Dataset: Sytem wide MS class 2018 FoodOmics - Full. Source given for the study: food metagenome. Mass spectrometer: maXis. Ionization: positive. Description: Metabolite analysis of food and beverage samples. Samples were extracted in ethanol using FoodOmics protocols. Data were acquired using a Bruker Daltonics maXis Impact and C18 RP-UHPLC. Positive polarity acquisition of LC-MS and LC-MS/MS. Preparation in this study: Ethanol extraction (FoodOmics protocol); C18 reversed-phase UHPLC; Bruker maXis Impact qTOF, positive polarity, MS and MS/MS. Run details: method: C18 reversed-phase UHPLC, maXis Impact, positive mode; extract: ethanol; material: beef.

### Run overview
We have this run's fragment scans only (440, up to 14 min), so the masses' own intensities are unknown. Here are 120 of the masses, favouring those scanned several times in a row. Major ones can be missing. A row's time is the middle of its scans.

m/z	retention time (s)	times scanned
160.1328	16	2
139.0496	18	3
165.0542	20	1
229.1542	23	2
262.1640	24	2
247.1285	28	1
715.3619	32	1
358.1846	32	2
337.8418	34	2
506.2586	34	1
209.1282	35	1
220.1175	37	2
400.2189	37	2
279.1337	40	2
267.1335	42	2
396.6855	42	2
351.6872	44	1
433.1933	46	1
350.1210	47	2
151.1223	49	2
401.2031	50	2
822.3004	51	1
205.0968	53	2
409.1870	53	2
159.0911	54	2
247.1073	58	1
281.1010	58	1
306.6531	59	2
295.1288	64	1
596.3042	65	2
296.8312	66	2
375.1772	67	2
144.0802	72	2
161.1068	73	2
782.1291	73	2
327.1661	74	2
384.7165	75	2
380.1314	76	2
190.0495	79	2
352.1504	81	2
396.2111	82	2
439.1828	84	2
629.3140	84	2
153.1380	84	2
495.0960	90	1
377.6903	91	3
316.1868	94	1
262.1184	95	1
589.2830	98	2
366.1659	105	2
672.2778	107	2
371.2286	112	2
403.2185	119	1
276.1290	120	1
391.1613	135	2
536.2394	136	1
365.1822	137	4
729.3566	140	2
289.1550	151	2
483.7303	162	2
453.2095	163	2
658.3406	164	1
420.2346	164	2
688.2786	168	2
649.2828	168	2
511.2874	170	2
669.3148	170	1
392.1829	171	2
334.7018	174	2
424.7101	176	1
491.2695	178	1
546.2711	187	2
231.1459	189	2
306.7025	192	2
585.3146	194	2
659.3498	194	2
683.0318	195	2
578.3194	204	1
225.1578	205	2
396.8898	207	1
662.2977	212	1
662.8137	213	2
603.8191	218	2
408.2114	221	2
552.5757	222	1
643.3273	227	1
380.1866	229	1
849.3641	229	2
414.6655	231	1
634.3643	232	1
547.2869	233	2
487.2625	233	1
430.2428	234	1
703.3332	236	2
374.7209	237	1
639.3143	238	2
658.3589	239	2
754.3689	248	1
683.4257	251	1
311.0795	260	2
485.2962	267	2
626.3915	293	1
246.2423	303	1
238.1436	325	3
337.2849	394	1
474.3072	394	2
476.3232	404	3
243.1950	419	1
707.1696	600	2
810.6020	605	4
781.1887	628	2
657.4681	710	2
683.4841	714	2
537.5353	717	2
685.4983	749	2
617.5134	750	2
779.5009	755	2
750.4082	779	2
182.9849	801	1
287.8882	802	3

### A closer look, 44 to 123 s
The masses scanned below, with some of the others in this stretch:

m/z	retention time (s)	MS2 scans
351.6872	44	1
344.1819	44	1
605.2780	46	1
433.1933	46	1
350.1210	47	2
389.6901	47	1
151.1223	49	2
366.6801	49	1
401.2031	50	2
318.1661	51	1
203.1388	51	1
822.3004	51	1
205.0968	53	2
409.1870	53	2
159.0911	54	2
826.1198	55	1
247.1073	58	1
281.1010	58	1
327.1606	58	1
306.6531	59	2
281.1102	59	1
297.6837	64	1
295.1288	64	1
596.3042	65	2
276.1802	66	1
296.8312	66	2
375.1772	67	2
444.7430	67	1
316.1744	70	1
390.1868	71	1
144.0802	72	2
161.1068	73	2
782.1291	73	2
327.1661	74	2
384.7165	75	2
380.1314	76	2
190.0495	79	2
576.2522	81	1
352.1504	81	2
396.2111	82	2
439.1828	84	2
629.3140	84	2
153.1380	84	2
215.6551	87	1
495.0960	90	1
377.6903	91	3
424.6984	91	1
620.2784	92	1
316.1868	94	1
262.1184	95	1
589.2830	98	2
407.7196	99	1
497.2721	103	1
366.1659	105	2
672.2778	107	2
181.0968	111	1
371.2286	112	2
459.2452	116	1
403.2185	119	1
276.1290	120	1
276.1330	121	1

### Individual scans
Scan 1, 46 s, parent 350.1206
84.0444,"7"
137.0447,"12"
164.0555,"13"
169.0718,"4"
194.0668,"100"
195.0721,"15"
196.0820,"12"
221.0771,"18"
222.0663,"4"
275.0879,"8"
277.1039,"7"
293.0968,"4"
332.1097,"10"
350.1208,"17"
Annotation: Ion formula probably C13H16N7O5+.
Fragment ions: m/z 84.0444 C4H6NO+; m/z 169.0718 C6H9N4O2+ (loss of C7H7N3O3); m/z 194.0668 C7H8N5O2+ (loss of C6H8N2O3); m/z 196.0820 C7H10N5O2+ (loss of C6H6N2O3); m/z 221.0771 C8H9N6O2+ (loss of C5H7NO3); m/z 275.0879 C11H11N6O3+ (loss of C2H5NO2); m/z 277.1039 C11H13N6O3+ (loss of C2H3NO2); m/z 332.1097 C13H14N7O4+ (loss of H2O); m/z 350.1208 C13H16N7O5+ precursor

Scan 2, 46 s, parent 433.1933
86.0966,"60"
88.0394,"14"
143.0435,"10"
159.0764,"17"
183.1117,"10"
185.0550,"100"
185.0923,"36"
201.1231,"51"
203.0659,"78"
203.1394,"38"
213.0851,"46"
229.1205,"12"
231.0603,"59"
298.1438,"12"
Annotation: Likely formula C17H28N4O9 ([M+H]+, ion C17H29N4O9+). Likely class: Polypeptides.
Chance of each structure for C17H28N4O9 [M+H]+: CC(C)CC(NC(=O)C(CC(=O)O)NC(=O)C(N)CC(=O)O)C(=O)NC(C)C(=O)O (in silico) 15%; CCC(C)C(NC(=O)C(CC(=O)O)NC(=O)C(N)CC(=O)O)C(=O)NC(C)C(=O)O (in silico) 3%; not listed 82%
Fragment ions: m/z 86.0966 C5H12N+; m/z 88.0394 C3H6NO2+; m/z 143.0435 C5H7N2O3+; m/z 159.0764 C6H11N2O3+; m/z 183.1117 C9H15N2O2+; m/z 185.0550 C7H9N2O4+; m/z 185.0923 C8H13N2O3+; m/z 201.1231 C9H17N2O3+; m/z 203.0659 C7H11N2O5+; m/z 203.1394 C9H19N2O3+; m/z 213.0851 C9H13N2O4+; m/z 229.1205 C15H17O2+; m/z 231.0603 C8H11N2O6+

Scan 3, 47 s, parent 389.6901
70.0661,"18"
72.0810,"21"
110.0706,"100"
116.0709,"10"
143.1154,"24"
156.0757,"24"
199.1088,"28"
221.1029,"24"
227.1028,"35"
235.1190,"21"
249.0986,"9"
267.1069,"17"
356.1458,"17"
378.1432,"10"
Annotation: By mass alone: 116.0709 C5H10NO2+, 72.0810 C4H10N+.

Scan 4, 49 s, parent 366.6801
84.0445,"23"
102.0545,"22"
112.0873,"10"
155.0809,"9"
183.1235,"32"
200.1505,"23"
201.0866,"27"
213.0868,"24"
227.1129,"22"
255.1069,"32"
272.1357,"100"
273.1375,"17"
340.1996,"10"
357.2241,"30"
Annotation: By mass alone: 102.0545 C4H8NO2+, 84.0445 C4H6NO+. Possible markers: 84.0445 (glutamate or glutamine fragment).

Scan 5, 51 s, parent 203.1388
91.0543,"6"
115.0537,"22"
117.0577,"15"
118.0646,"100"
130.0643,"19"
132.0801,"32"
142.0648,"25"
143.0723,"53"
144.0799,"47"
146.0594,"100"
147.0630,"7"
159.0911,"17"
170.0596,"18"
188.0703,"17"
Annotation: Tentatively Ala-Leu, CC(C)CC(NC(=O)C(C)N)C(=O)O or a related isomer (C9H18N2O3, [M+H]+). Much of the strong signal is not assigned to this ion.

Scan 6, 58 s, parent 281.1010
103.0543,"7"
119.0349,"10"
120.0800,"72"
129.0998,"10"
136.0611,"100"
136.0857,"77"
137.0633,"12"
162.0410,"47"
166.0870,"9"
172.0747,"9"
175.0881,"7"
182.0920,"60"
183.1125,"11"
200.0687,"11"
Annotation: Ion formula probably C10H13N6O4+. This scan alone may not settle the call.
Chance of each structure for C10H12N6O4 [M+H]+: 3-hydroxy-2-(7H-purin-6-ylcarbamoylamino)butanoic acid, CC(O)C(NC(=O)Nc1ncnc2nc[nH]c12)C(=O)O 40%; not listed 60%
Fragment ions: m/z 119.0349 C5H3N4+ (loss of C5H10N2O4); m/z 136.0611 C5H6N5+ (loss of C5H7NO4); m/z 136.0857 C7H10N3+ (loss of C3H3N3O4); m/z 162.0410 C6H4N5O+ (loss of C4H9NO3); m/z 182.0920 C8H12N3O2+ (loss of C2HN3O2)

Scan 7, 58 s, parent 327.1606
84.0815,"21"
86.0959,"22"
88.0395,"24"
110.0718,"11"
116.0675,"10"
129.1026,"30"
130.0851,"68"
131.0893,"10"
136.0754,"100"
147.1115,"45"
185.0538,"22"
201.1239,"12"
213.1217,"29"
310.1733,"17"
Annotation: By mass alone: 147.1115 C6H15N2O2+, 88.0395 C3H6NO2+, 86.0959 C5H12N+, 84.0815 C5H10N+. Possible markers: 86.0959 (leucine or isoleucine immonium), 84.0815 (lysine or pipecolate immonium).

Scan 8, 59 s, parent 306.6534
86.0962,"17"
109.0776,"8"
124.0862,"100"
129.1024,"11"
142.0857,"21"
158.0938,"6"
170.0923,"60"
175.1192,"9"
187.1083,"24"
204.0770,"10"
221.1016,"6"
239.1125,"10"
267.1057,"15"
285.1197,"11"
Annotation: By mass alone: 86.0962 C5H12N+. Possible markers: 86.0962 (leucine or isoleucine immonium).

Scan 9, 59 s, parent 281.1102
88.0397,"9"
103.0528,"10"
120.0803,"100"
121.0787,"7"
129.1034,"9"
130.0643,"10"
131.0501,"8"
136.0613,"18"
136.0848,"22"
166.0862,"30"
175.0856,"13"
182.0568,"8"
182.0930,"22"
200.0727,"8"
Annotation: [M+H]+ of C13H16N2O5; probably Asp-Phe, NC(CC(=O)O)C(=O)NC(Cc1ccccc1)C(=O)O or a near isomer. This scan alone may not settle the call.
Fragment ions: m/z 88.0397 C3H6NO2+ (loss of C10H11NO3); m/z 103.0528 C8H7+ (loss of C5H10N2O5); m/z 120.0803 C8H10N+ (loss of C5H7NO5); m/z 130.0643 C9H8N+ (loss of C4H9NO5); m/z 136.0613 C7H8N2O+•; m/z 166.0862 C9H12NO2+ (loss of C4H5NO3); m/z 175.0856 C10H11N2O+ (loss of C3H6O4); m/z 182.0930 C10H14O3+•

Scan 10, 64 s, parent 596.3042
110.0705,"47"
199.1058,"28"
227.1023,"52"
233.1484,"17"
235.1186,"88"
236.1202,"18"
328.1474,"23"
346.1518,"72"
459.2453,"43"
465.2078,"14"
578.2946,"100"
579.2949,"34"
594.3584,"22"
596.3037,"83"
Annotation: Neutral losses: H2O to 578.2946.

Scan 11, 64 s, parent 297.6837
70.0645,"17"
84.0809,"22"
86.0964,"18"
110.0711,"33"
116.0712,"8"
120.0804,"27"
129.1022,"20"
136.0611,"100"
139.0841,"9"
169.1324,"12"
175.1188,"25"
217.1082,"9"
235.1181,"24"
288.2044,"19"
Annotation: By mass alone: 86.0964 C5H12N+, 84.0809 C5H10N+, 70.0645 C4H8N+. Possible markers: 86.0964 (leucine or isoleucine immonium), 84.0809 (lysine or pipecolate immonium), 70.0645 (proline immonium).

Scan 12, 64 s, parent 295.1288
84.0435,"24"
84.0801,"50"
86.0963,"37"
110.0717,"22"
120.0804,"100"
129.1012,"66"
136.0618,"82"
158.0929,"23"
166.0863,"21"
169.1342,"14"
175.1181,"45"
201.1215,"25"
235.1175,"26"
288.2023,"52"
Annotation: Likely formula C14H18N2O5 ([M+H]+, ion C14H19N2O5+). Likely class: Carboxylic acids and derivatives.
Chance of each structure for C14H18N2O5 [M+H]+: Glutamylphenylalanine, NC(CCC(=O)NC(Cc1ccccc1)C(=O)O)C(=O)O 22%; 4-amino-4-[(1-carboxy-2-phenylethyl)carbamoyl]butanoic acid, NC(CCC(=O)O)C(=O)NC(Cc1ccccc1)C(=O)O 3%; not listed 75%
Fragment ions: m/z 84.0435 C4H6NO+; m/z 84.0801 C5H10N+; m/z 86.0963 C5H12N+; m/z 120.0804 C8H10N+ (loss of C6H9NO5); m/z 136.0618 C7H8N2O+•; m/z 166.0863 C9H12NO2+ (loss of C5H7NO3); m/z 235.1175 C13H17NO3+•

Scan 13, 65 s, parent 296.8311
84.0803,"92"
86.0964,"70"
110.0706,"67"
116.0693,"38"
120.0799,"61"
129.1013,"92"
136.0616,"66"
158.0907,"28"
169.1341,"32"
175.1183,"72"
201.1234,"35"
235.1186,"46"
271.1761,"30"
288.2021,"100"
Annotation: By mass alone: 86.0964 C5H12N+, 84.0803 C5H10N+. Possible markers: 86.0964 (leucine or isoleucine immonium), 84.0803 (lysine or pipecolate immonium).

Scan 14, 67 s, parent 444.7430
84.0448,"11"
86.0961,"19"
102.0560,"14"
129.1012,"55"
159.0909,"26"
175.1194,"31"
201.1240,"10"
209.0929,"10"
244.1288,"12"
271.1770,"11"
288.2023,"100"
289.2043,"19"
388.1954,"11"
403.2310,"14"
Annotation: By mass alone: 86.0961 C5H12N+, 84.0448 C4H6NO+. Possible markers: 86.0961 (leucine or isoleucine immonium).

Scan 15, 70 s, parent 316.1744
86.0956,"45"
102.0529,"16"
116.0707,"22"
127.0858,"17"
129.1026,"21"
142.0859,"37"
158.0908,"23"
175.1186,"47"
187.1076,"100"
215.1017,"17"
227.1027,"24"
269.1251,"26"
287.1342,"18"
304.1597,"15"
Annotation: By mass alone: 116.0707 C5H10NO2+, 86.0956 C5H12N+. Possible markers: 86.0956 (leucine or isoleucine immonium).

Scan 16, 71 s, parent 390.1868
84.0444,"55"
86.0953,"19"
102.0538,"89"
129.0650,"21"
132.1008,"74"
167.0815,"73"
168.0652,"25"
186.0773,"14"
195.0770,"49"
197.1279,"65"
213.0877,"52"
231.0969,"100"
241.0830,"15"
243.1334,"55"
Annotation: Tentatively Glu-Glu-Ile, CCC(C)C(NC(=O)C(CCC(=O)O)NC(=O)C(N)CCC(=O)O)C(=O)O or a related isomer (C16H27N3O8, [M+H]+).
Fragment ions: m/z 84.0444 C4H6NO+; m/z 86.0953 C5H12N+; m/z 102.0538 C4H8NO2+; m/z 129.0650 C5H9N2O2+; m/z 132.1008 C6H14NO2+; m/z 167.0815 C8H11N2O2+; m/z 168.0652 C8H10NO3+; m/z 186.0773 C11H10N2O+•; m/z 195.0770 C9H11N2O3+ (loss of C7H17NO5); m/z 197.1279 C10H17N2O2+ (loss of C6H11NO6); m/z 213.0877 C9H13N2O4+ (loss of C7H15NO4); m/z 231.0969 C9H15N2O5+ (loss of C7H13NO3); m/z 243.1334 C11H19N2O4+ (loss of C5H9NO4)

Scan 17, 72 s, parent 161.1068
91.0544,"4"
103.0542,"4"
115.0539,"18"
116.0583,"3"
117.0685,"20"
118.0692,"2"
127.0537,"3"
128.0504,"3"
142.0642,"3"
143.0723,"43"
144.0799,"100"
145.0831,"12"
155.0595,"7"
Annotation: [M+H]+ of C10H12N2, probably Tryptamine, NCCc1c[nH]c2ccccc12. Likely class: Indoles and derivatives.
Chance of each structure for C10H12N2 [M+H]+: Tryptamine, NCCc1c[nH]c2ccccc12 83%; not listed 17%
Fragment ions: m/z 91.0544 C7H7+ (loss of C3H6N2); m/z 103.0542 C8H7+ (loss of C2H6N2); m/z 115.0539 C9H7+ (loss of CH6N2); m/z 117.0685 C9H9+ (loss of CH4N2); m/z 143.0723 C10H9N+•; m/z 144.0799 C10H10N+ (loss of NH3)

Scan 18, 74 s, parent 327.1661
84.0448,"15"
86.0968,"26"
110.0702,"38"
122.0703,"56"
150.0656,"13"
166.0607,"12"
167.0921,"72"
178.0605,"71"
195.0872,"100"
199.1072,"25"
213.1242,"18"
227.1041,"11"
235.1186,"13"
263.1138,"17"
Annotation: Ion formula probably C14H23N4O5+.
Fragment ions: m/z 84.0448 C4H6NO+; m/z 86.0968 C5H12N+; m/z 110.0702 C5H8N3+; m/z 122.0703 C6H8N3+; m/z 150.0656 C7H8N3O+ (loss of C7H15NO4); m/z 166.0607 C7H8N3O2+ (loss of C7H15NO3); m/z 167.0921 C7H11N4O+ (loss of C7H12O4); m/z 178.0605 C8H8N3O2+ (loss of C6H15NO3); m/z 195.0872 C8H11N4O2+ (loss of C6H12O3); m/z 199.1072 C9H15N2O3+ (loss of C5H8N2O2); m/z 213.1242 C13H15N3+•; m/z 227.1041 C13H13N3O+•; m/z 235.1186 C11H15N4O2+ (loss of C3H8O3); m/z 263.1138 C12H15N4O3+

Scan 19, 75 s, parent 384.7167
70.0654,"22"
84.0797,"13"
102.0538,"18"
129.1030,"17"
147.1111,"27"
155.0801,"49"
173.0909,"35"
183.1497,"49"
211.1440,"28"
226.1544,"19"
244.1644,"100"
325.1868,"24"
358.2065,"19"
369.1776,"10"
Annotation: By mass alone: 147.1111 C6H15N2O2+, 102.0538 C4H8NO2+, 84.0797 C5H10N+, 70.0654 C4H8N+. Possible markers: 70.0654 (proline immonium).

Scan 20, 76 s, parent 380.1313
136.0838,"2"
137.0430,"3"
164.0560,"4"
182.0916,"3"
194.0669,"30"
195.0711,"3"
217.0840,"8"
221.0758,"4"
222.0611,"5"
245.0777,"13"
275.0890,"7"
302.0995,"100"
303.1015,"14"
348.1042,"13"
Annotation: Neutral losses: CH4O to 348.1042.

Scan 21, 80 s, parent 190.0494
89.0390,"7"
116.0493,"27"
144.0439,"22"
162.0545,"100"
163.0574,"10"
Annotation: [M+H]+ of C10H7NO3, probably Kynurenic acid, O=C(O)c1cc(=O)c2ccccc2[nH]1.
Chance of each structure for C10H7NO3 [M+H]+: Kynurenic acid, O=C(O)c1cc(=O)c2ccccc2[nH]1 80%; 8-hydroxy-2-quinolinecarboxylic acid, O=C(O)c1ccc2cccc(O)c2n1 5%; not listed 15%
Fragment ions: m/z 89.0390 C7H5+ (loss of C3H3NO3); m/z 116.0493 C8H6N+ (loss of C2H2O3); m/z 144.0439 C9H6NO+ (loss of CH2O2); m/z 162.0545 C9H8NO2+ (loss of CO)

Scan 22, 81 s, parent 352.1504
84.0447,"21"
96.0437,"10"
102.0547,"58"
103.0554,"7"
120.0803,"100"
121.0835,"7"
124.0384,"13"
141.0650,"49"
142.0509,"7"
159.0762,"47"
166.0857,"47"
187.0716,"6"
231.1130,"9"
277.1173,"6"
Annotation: Tentatively Gly-Glu-Phe, NCC(=O)NC(CCC(=O)O)C(=O)NC(Cc1ccccc1)C(=O)O or a related isomer (C16H21N3O6, [M+H]+). Likely class: Carboxylic acids and derivatives.
Fragment ions: m/z 84.0447 C4H6NO+; m/z 96.0437 C5H6NO+; m/z 102.0547 C4H8NO2+; m/z 120.0803 C8H10N+; m/z 124.0384 C6H6NO2+; m/z 141.0650 C6H9N2O2+; m/z 159.0762 C6H11N2O3+ (loss of C10H11NO3); m/z 166.0857 C9H12NO2+ (loss of C7H10N2O4); m/z 187.0716 C7H11N2O4+ (loss of C9H11NO2); m/z 231.1130 C13H15N2O2+ (loss of C3H7NO4); m/z 277.1173 C14H17N2O4+ (loss of C2H5NO2)

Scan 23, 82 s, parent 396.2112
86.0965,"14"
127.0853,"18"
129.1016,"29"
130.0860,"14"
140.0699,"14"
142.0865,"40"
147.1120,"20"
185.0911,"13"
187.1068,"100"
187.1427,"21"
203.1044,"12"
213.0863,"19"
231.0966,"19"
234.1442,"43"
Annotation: By mass alone: 142.0865 C7H12NO2+, 86.0965 C5H12N+. Ranked ion formulas (unconfirmed): C19H30N3O6+, score 0.14.

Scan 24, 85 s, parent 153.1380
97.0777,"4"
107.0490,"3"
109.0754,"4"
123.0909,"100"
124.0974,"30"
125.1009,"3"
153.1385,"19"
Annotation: Ion formula probably C9H17N2+. The call may need more than this one scan.
Fragment ions: m/z 123.0909 C7H11N2+ (loss of C2H6); m/z 153.1385 C9H17N2+ precursor

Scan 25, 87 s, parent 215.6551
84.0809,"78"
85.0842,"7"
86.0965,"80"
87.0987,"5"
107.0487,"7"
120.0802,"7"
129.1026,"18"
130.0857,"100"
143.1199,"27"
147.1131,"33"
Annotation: Unassigned.

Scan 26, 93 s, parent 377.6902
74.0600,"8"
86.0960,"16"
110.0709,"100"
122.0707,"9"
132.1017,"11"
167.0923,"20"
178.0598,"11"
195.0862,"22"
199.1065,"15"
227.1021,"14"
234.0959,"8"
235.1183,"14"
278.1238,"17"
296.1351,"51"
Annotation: By mass alone: 86.0960 C5H12N+, 74.0600 C3H8NO+. Possible markers: 86.0960 (leucine or isoleucine immonium).

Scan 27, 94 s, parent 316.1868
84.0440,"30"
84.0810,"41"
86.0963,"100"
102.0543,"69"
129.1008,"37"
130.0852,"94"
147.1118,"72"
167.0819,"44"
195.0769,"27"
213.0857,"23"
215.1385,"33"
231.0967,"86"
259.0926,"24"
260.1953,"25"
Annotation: By mass alone: 147.1118 C6H15N2O2+, 102.0543 C4H8NO2+, 86.0963 C5H12N+, 84.0810 C5H10N+, 84.0440 C4H6NO+. Possible markers: 86.0963 (leucine or isoleucine immonium), 84.0810 (lysine or pipecolate immonium), 84.0440 (glutamate or glutamine fragment). Ranked ion formulas (unconfirmed): C14H26N3O5+, score 0.15.

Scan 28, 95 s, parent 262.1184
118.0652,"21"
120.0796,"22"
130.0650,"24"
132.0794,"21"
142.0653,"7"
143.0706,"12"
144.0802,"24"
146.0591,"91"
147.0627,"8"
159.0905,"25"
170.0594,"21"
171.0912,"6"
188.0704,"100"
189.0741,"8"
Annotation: [M+H]+ of C13H15N3O3; probably Glycyl-tryptophan, NCC(=O)NC(Cc1c[nH]c2ccccc12)C(=O)O or a near isomer. Likely class: Carboxylic acids and derivatives.
Fragment ions: m/z 118.0652 C8H8N+ (loss of C5H8N2O3); m/z 120.0796 C8H10N+ (loss of C5H6N2O3); m/z 130.0650 C9H8N+ (loss of C4H8N2O3); m/z 132.0794 C9H10N+ (loss of C4H6N2O3); m/z 142.0653 C10H8N+ (loss of C3H8N2O3); m/z 143.0706 C7H11O3+ (loss of C6H5N3); m/z 144.0802 C10H10N+ (loss of C3H6N2O3); m/z 146.0591 C9H8NO+ (loss of C4H8N2O2); m/z 159.0905 C10H11N2+ (loss of C3H5NO3); m/z 170.0594 C11H8NO+ (loss of C2H8N2O2); m/z 171.0912 C11H11N2+ (loss of C2H5NO3); m/z 188.0704 C11H10NO2+ (loss of C2H6N2O)

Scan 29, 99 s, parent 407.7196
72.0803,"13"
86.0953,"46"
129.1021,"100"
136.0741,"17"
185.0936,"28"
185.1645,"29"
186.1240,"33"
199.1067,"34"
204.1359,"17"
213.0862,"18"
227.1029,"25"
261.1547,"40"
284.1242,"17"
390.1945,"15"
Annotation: By mass alone: 86.0953 C5H12N+, 72.0803 C4H10N+. Possible markers: 86.0953 (leucine or isoleucine immonium).

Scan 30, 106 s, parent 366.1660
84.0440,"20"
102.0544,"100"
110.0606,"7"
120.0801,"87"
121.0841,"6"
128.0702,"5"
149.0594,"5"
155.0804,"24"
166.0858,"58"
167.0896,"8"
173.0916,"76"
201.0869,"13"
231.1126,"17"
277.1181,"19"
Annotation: Tentatively Glu-Ala-Phe, CC(NC(=O)C(N)CCC(=O)O)C(=O)NC(Cc1ccccc1)C(=O)O or a related isomer (C17H23N3O6, [M+H]+).
Chance of each structure for C17H23N3O6 [M+H]+: Glu-Ala-Phe, CC(NC(=O)C(N)CCC(=O)O)C(=O)NC(Cc1ccccc1)C(=O)O 19%; Ala-Glu-Phe, CC(N)C(=O)NC(CCC(=O)O)C(=O)NC(Cc1ccccc1)C(=O)O 9%; not listed 72%
Fragment ions: m/z 84.0440 C4H6NO+; m/z 102.0544 C4H8NO2+; m/z 110.0606 C6H8NO+; m/z 120.0801 C8H10N+; m/z 128.0702 C6H10NO2+; m/z 149.0594 C9H9O2+; m/z 155.0804 C7H11N2O2+; m/z 166.0858 C9H12NO2+; m/z 173.0916 C7H13N2O3+ (loss of C10H11NO3); m/z 201.0869 C8H13N2O4+ (loss of C9H11NO2); m/z 231.1126 C13H15N2O2+ (loss of C4H9NO4); m/z 277.1181 C14H17N2O4+ (loss of C3H7NO2)

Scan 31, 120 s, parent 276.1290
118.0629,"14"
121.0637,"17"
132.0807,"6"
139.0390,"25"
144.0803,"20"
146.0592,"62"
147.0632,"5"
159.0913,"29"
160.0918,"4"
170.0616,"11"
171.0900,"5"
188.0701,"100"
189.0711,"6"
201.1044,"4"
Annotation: No confident match or formula.

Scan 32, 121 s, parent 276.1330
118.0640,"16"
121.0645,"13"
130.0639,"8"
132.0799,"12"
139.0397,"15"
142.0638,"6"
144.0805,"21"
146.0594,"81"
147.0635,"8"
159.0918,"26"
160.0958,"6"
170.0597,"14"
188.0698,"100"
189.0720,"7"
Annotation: Tentatively Alanyl-tryptophan, CC(N)C(=O)NC(Cc1c[nH]c2ccccc12)C(=O)O or a related isomer (C14H17N3O3, [M+H]+). Likely class: Carboxylic acids and derivatives. This scan alone may not settle the call.
Fragment ions: m/z 118.0640 C8H8N+ (loss of C6H10N2O3); m/z 121.0645 C8H9O+ (loss of C6H9N3O2); m/z 130.0639 C9H8N+ (loss of C5H10N2O3); m/z 132.0799 C9H10N+ (loss of C5H8N2O3); m/z 142.0638 C10H8N+ (loss of C4H10N2O3); m/z 144.0805 C10H10N+ (loss of C4H8N2O3); m/z 146.0594 C9H8NO+ (loss of C5H10N2O2); m/z 159.0918 C10H11N2+ (loss of C4H7NO3); m/z 170.0597 C11H8NO+ (loss of C3H10N2O2); m/z 188.0698 C11H10NO2+ (loss of C3H8N2O)

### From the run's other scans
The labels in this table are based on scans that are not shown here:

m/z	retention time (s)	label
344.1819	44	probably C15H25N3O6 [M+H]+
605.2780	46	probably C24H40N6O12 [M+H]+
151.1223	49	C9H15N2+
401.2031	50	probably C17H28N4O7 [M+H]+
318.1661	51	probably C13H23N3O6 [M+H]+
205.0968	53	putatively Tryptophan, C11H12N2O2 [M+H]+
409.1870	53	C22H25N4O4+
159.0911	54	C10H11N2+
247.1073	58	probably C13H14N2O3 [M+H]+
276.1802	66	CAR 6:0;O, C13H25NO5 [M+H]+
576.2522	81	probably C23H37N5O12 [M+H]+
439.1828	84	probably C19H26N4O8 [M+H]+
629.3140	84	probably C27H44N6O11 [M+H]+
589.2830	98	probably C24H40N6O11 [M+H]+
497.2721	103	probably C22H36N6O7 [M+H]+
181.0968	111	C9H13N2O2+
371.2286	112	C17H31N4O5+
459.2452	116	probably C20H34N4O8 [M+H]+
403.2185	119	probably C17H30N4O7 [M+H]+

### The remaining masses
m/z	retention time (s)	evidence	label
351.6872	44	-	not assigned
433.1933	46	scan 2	probably C17H28N4O9 [M+H]+
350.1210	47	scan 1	tentatively C13H16N7O5+
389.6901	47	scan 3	not assigned
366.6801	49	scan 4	not assigned
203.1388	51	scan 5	tentatively Ala-Leu or an isomer, C9H18N2O3 [M+H]+ (the spectrum may be mixed)
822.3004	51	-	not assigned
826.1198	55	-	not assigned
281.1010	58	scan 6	tentatively C10H13N6O4+
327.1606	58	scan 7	not assigned
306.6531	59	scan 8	not assigned
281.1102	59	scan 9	likely Asp-Phe or an isomer, C13H16N2O5 [M+H]+
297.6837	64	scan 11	not assigned
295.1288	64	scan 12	probably C14H18N2O5 [M+H]+
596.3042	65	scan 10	not assigned
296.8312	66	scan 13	not assigned
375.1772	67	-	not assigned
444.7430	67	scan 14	not assigned
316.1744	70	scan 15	not assigned
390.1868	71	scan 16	tentatively Glu-Glu-Ile or an isomer, C16H27N3O8 [M+H]+
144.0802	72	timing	probably [M+H-NH3]+ of the molecule that gives 161.1068 (likely Tryptamine)
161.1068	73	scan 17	likely Tryptamine, C10H12N2 [M+H]+
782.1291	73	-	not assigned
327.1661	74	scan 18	tentatively C14H23N4O5+
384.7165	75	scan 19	not assigned
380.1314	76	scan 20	not assigned
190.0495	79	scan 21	likely Kynurenic acid, C10H7NO3 [M+H]+
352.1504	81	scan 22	tentatively Gly-Glu-Phe or an isomer, C16H21N3O6 [M+H]+
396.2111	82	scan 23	not assigned
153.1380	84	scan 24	tentatively C9H17N2+
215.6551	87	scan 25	not assigned
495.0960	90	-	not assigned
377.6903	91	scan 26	not assigned
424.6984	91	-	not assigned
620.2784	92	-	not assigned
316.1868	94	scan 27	not assigned
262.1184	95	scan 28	likely Glycyl-tryptophan or an isomer, C13H15N3O3 [M+H]+
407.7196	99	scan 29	not assigned
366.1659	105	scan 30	tentatively Glu-Ala-Phe or an isomer, C17H23N3O6 [M+H]+
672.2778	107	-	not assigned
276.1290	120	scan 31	not assigned
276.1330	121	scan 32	tentatively Alanyl-tryptophan or an isomer, C14H17N3O3 [M+H]+

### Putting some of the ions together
- At 73 s, 2 masses probably come from one molecule, likely Tryptamine (C10H12N2): 161.1068 [M+H]+ and 144.0802 [M+H-NH3]+.